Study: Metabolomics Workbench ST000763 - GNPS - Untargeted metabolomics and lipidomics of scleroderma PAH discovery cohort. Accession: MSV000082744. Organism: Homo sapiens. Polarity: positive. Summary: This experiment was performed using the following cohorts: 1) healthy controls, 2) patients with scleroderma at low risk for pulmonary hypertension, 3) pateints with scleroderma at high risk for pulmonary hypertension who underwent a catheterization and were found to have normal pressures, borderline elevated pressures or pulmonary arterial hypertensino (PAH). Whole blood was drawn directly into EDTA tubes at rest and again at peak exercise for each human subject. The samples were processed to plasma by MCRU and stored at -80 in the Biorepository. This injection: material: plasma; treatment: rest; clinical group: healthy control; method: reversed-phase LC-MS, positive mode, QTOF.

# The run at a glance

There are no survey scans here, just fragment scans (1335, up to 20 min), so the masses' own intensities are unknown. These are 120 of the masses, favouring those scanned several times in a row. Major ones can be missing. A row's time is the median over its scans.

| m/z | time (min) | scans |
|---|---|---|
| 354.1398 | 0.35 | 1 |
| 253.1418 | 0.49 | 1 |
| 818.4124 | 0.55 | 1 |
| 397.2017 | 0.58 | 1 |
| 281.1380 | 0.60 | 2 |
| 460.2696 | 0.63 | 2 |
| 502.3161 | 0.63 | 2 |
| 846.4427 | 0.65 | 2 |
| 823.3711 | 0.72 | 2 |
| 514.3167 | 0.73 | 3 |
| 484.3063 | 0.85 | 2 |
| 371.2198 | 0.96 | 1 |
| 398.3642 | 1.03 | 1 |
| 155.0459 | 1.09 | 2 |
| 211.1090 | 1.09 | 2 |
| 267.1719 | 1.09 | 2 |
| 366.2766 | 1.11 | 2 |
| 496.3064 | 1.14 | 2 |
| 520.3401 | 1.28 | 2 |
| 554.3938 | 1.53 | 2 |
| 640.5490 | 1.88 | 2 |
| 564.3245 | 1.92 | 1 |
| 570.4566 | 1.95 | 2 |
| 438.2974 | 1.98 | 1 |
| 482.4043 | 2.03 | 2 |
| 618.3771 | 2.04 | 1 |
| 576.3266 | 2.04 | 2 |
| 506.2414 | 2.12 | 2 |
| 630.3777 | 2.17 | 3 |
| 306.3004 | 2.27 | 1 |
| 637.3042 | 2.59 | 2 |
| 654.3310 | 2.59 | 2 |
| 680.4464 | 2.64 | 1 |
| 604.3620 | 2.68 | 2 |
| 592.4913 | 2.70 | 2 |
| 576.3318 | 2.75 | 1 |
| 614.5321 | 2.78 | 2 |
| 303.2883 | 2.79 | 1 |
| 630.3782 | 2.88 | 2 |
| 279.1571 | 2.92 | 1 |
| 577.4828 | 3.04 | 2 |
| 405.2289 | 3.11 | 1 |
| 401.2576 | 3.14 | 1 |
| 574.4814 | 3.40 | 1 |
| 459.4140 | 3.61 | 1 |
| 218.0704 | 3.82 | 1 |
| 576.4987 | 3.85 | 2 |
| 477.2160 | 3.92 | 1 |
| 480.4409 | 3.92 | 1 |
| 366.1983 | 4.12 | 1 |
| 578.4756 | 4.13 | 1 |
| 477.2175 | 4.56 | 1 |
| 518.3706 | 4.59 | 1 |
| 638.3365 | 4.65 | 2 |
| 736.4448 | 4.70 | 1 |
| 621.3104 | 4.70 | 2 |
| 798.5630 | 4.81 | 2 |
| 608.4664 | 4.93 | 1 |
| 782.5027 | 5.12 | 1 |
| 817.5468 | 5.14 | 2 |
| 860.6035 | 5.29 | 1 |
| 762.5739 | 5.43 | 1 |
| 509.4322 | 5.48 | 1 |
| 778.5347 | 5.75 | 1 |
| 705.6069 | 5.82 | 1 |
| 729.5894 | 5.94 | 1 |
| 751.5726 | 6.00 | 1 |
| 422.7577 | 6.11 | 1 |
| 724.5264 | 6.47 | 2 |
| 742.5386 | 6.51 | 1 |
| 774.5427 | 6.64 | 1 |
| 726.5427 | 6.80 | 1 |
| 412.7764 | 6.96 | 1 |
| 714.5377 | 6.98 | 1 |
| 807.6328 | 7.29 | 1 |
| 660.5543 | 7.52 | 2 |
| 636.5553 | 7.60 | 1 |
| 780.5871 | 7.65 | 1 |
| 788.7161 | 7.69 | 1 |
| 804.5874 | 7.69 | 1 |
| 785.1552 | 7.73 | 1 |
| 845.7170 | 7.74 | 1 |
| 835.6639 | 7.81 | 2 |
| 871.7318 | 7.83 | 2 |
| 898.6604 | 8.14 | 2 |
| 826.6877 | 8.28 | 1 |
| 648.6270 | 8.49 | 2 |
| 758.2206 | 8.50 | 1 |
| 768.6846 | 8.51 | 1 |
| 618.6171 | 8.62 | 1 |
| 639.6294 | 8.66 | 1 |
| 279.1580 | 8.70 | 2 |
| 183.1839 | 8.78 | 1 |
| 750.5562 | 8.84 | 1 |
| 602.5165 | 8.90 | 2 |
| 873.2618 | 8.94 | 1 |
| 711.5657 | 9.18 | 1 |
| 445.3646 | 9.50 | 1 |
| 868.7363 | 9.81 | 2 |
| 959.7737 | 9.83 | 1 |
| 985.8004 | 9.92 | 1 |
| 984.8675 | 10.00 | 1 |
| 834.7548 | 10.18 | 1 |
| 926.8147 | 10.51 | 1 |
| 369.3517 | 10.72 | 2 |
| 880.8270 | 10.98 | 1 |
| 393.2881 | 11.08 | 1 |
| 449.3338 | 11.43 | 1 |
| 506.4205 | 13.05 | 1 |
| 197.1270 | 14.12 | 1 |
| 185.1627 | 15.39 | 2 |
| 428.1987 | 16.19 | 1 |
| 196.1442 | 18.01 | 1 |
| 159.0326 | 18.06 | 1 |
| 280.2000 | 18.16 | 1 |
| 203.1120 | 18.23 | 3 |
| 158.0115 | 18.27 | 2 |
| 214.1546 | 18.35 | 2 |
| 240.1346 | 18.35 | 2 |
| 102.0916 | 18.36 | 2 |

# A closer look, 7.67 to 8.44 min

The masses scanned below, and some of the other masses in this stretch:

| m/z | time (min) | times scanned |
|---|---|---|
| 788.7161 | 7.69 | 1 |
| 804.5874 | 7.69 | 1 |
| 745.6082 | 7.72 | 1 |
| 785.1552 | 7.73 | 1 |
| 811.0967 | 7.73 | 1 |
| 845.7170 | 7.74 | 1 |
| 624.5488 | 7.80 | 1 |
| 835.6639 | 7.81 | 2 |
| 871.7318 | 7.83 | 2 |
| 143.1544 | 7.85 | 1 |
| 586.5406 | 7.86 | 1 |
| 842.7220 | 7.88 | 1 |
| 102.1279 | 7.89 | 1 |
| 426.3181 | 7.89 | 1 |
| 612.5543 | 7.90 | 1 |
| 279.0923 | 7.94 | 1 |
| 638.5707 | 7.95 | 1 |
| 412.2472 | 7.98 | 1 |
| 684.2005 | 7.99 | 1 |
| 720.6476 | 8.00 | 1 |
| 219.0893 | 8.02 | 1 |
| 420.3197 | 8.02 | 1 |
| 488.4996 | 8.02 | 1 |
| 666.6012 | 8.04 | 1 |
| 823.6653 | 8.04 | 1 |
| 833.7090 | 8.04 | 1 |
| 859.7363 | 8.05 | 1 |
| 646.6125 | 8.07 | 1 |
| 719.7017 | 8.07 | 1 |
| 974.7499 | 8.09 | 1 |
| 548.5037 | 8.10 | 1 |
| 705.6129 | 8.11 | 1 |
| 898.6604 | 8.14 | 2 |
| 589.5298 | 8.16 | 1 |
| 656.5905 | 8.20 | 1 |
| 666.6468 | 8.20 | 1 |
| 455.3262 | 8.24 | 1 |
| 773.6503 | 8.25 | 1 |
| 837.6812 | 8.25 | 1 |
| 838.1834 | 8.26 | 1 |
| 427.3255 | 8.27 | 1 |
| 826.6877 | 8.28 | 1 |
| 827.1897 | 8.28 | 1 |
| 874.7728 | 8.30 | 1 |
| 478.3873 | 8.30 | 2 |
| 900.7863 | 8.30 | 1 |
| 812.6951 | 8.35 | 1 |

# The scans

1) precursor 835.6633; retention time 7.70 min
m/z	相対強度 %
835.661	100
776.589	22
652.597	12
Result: Lipid SM 42:2;O2 (C47H93N2O6P, [M+Na]+); chains and positions are not fixed.
Peaks:
  776.589 C44H84NNaO6P+ (C3H9N lost)
  835.661 C47H93N2NaO6P+ precursor

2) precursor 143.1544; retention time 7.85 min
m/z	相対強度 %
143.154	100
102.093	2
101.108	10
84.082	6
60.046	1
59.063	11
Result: Likely formula C8H18N2 ([M+H]+, ion C8H19N2+). Class: Organonitrogen compounds.
Peaks:
  84.082 C5H10N+ (C3H9N lost)
  101.108 C5H13N2+ (C3H6 lost)
  143.154 C8H19N2+ precursor
Chance of each structure for C8H18N2 [M+H]+:
  N,N'-di(propan-2-yl)ethene-1,2-diamine, CC(C)NC=CNC(C)C 0.06
  N,N'-di(propan-2-yl)ethanimidamide, CC(=NC(C)C)NC(C)C 0.06
  none of these 0.88

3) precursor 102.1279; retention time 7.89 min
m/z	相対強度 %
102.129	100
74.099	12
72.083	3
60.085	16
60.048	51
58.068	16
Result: Ion formula probably C6H16N+.

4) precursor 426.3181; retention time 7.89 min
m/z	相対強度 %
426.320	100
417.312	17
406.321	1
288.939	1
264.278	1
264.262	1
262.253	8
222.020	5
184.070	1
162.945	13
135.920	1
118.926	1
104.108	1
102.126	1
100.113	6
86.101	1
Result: Small ions: 104.108 C5H14NO+, 100.113 C6H14N+.

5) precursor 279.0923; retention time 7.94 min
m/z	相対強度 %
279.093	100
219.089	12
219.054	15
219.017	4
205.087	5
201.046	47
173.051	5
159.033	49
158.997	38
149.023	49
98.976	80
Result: Ion formula C18H16OP+; adduct and structure open. Much of the strong signal is not assigned to this ion.

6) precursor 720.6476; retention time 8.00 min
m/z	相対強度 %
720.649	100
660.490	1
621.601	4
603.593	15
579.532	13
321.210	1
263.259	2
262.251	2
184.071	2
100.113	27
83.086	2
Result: Likely formula C45H85NO5 ([M+H]+, ion C45H86NO5+).
Peaks:
  83.086 C6H11+
  262.251 C18H32N+
  579.532 C37H71O4+ (C8H15NO lost)
  621.601 C44H77O+
  720.649 C45H86NO5+ precursor
Chance of each structure for C45H85NO5 [M+H]+:
  CCCCCCCCC=CCCCCCCCC(=O)OCC(COCCN(CC)CC)OC(=O)CCCCCCCC=CCCCCCCCC 0.25
  none of these 0.75

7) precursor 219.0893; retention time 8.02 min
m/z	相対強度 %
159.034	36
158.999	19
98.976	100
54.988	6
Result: Likely metal adduct ion.

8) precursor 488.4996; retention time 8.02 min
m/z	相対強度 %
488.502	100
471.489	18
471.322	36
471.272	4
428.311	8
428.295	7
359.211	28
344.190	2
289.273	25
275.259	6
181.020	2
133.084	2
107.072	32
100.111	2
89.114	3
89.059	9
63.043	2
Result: Small ions: 89.059 C4H9O2+, 63.043 C2H7O2+.

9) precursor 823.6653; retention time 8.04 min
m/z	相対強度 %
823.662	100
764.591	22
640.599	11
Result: Lipid SM 41:1;O2 (C46H93N2O6P, [M+Na]+); chains and positions are not fixed.
Peaks:
  764.591 C43H84NNaO6P+ (C3H9N lost)
  823.662 C46H93N2NaO6P+ precursor

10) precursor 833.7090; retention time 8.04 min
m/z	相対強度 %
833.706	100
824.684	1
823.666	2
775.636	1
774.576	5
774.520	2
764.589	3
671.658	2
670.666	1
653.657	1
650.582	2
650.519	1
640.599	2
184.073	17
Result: Likely formula C47H97N2O7P ([M+H]+, ion C47H98N2O7P+).
Peaks:
  184.073 C5H15NO4P+
  650.582 C37H81NO5P+ (C10H17NO2 lost)
  775.636 C43H88N2O7P+ (C4H10 lost)
  833.706 C47H98N2O7P+ precursor

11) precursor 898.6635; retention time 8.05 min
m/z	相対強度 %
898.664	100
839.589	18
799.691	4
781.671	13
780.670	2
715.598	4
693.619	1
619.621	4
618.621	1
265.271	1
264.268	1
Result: Likely formula C52H94NO7P ([M+Na]+, ion C52H94NNaO7P+). A better scan would help confirm this.
Peaks:
  618.621 C41H80NO2+
  619.621 C45H79+
  839.589 C49H85NaO7P+ (C3H9N lost)
  898.664 C52H94NNaO7P+ precursor

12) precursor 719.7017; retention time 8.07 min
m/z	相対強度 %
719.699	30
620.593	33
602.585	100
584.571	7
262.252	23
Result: Formula candidates: C46H91N2O3+, score 0.66. The first would be C46H90N2O3 as [M+H]+. If C46H91N2O3+: peaks explained: 602.585 C40H76NO2+, 262.252 C18H32N+.

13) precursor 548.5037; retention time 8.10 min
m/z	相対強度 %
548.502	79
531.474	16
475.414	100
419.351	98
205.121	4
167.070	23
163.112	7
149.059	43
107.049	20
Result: Likely Irganox 1076, CCCCCCCCCCCCCCCCCCOC(=O)CCc1cc(C(C)(C)C)c(O)c(C(C)(C)C)c1 or a close isomer (C35H62O3, [M+NH4]+). Class: Fatty Acyls.
Peaks:
  107.049 C7H7O+
  149.059 C9H9O2+
  163.112 C11H15O+
  167.070 C9H11O3+
  419.351 C27H47O3+ (C8H19N lost)
  475.414 C31H55O3+ (C4H11N lost)
  531.474 C35H63O3+ (NH3 lost)
  548.502 C35H66NO3+ precursor
Chance of each structure for C35H62O3 [M+NH4]+:
  Irganox 1076, CCCCCCCCCCCCCCCCCCOC(=O)CCc1cc(C(C)(C)C)c(O)c(C(C)(C)C)c1 0.39
  octadecyl 3-(2,3-ditert-butyl-4-hydroxyphenyl)propanoate, CCCCCCCCCCCCCCCCCCOC(=O)CCc1ccc(O)c(C(C)(C)C)c1C(C)(C)C 0.03
  none of these 0.58

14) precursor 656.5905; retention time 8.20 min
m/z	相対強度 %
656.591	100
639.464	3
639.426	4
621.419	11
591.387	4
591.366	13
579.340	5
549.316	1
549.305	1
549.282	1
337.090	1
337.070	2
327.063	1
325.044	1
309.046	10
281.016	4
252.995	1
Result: Ion formula probably C41H79NNaO3+. This ion alone may not settle the call.

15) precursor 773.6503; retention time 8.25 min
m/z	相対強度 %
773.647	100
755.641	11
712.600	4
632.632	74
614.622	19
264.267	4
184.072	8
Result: Precursor loses H2O to 755.641, C2H8NO4P to 632.632.

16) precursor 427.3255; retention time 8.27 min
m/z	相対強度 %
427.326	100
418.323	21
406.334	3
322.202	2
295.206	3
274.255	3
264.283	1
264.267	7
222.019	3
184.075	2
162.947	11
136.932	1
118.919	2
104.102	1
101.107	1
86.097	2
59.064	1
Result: Small ions: 101.107 C5H13N2+, 86.097 C5H12N+.

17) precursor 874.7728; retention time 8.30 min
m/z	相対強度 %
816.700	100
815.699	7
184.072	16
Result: Tentatively the lipid SM 45:1;O2 (C50H101N2O6P, [M+NH4]+).
Peaks:
  815.699 C47H96N2O6P+ (C3H9N lost)
  816.700 C46H95N3O6P+ (C4H10 lost)

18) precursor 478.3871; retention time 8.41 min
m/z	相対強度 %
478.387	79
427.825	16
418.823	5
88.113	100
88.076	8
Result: Ion formula probably C29H52NO4+. A better scan would help confirm this.

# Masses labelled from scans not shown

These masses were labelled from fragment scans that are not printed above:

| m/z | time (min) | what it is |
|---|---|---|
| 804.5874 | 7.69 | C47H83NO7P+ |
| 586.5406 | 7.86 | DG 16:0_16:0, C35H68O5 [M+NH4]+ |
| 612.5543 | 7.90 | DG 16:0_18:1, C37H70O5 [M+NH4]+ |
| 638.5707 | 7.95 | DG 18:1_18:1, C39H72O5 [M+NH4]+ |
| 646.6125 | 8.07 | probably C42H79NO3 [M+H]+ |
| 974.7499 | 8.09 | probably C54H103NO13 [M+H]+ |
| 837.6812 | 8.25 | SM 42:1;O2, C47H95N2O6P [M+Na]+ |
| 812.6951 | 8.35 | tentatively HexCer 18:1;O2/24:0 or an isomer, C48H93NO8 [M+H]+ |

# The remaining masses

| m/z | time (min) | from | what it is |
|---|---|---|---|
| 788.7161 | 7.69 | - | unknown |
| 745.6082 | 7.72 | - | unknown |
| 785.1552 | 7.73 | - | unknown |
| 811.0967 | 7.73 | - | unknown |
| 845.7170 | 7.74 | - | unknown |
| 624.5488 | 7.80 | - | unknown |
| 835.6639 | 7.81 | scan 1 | SM 42:2;O2, C47H93N2O6P [M+Na]+ |
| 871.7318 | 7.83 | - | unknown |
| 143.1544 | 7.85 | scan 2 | probably C8H18N2 [M+H]+ |
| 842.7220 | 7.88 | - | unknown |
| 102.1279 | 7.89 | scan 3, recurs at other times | tentatively C6H16N+ (perhaps background, or a peak's tail) |
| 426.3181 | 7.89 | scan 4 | unknown |
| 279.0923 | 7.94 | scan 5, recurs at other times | probably C18H16OP+ (the spectrum may be mixed) (perhaps background, or a peak's tail) |
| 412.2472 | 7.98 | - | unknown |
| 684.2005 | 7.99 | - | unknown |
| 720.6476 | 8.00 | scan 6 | probably C45H85NO5 [M+H]+ |
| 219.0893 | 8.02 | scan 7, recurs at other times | probably a metal adduct ion (perhaps background, or a peak's tail) |
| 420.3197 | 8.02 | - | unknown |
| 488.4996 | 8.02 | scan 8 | unknown |
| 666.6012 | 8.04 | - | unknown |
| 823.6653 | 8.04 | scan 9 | SM 41:1;O2, C46H93N2O6P [M+Na]+ |
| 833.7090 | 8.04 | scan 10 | probably C47H97N2O7P [M+H]+ |
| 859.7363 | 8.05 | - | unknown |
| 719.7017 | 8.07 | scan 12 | unknown |
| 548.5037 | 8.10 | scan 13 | likely Irganox 1076 or an isomer, C35H62O3 [M+NH4]+, usually a lab contaminant |
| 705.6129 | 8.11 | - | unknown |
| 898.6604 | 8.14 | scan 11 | probably C52H94NO7P [M+Na]+ |
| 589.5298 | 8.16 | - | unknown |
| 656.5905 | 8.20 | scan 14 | tentatively C41H79NNaO3+ |
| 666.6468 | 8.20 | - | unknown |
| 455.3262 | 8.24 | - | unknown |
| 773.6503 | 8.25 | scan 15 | unknown |
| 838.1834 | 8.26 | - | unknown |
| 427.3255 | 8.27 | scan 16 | unknown |
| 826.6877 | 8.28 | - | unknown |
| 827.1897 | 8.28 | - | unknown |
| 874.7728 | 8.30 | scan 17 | tentatively SM 45:1;O2, C50H101N2O6P [M+NH4]+ |
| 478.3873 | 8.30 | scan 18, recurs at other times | tentatively C29H52NO4+ (perhaps background, or a peak's tail) |
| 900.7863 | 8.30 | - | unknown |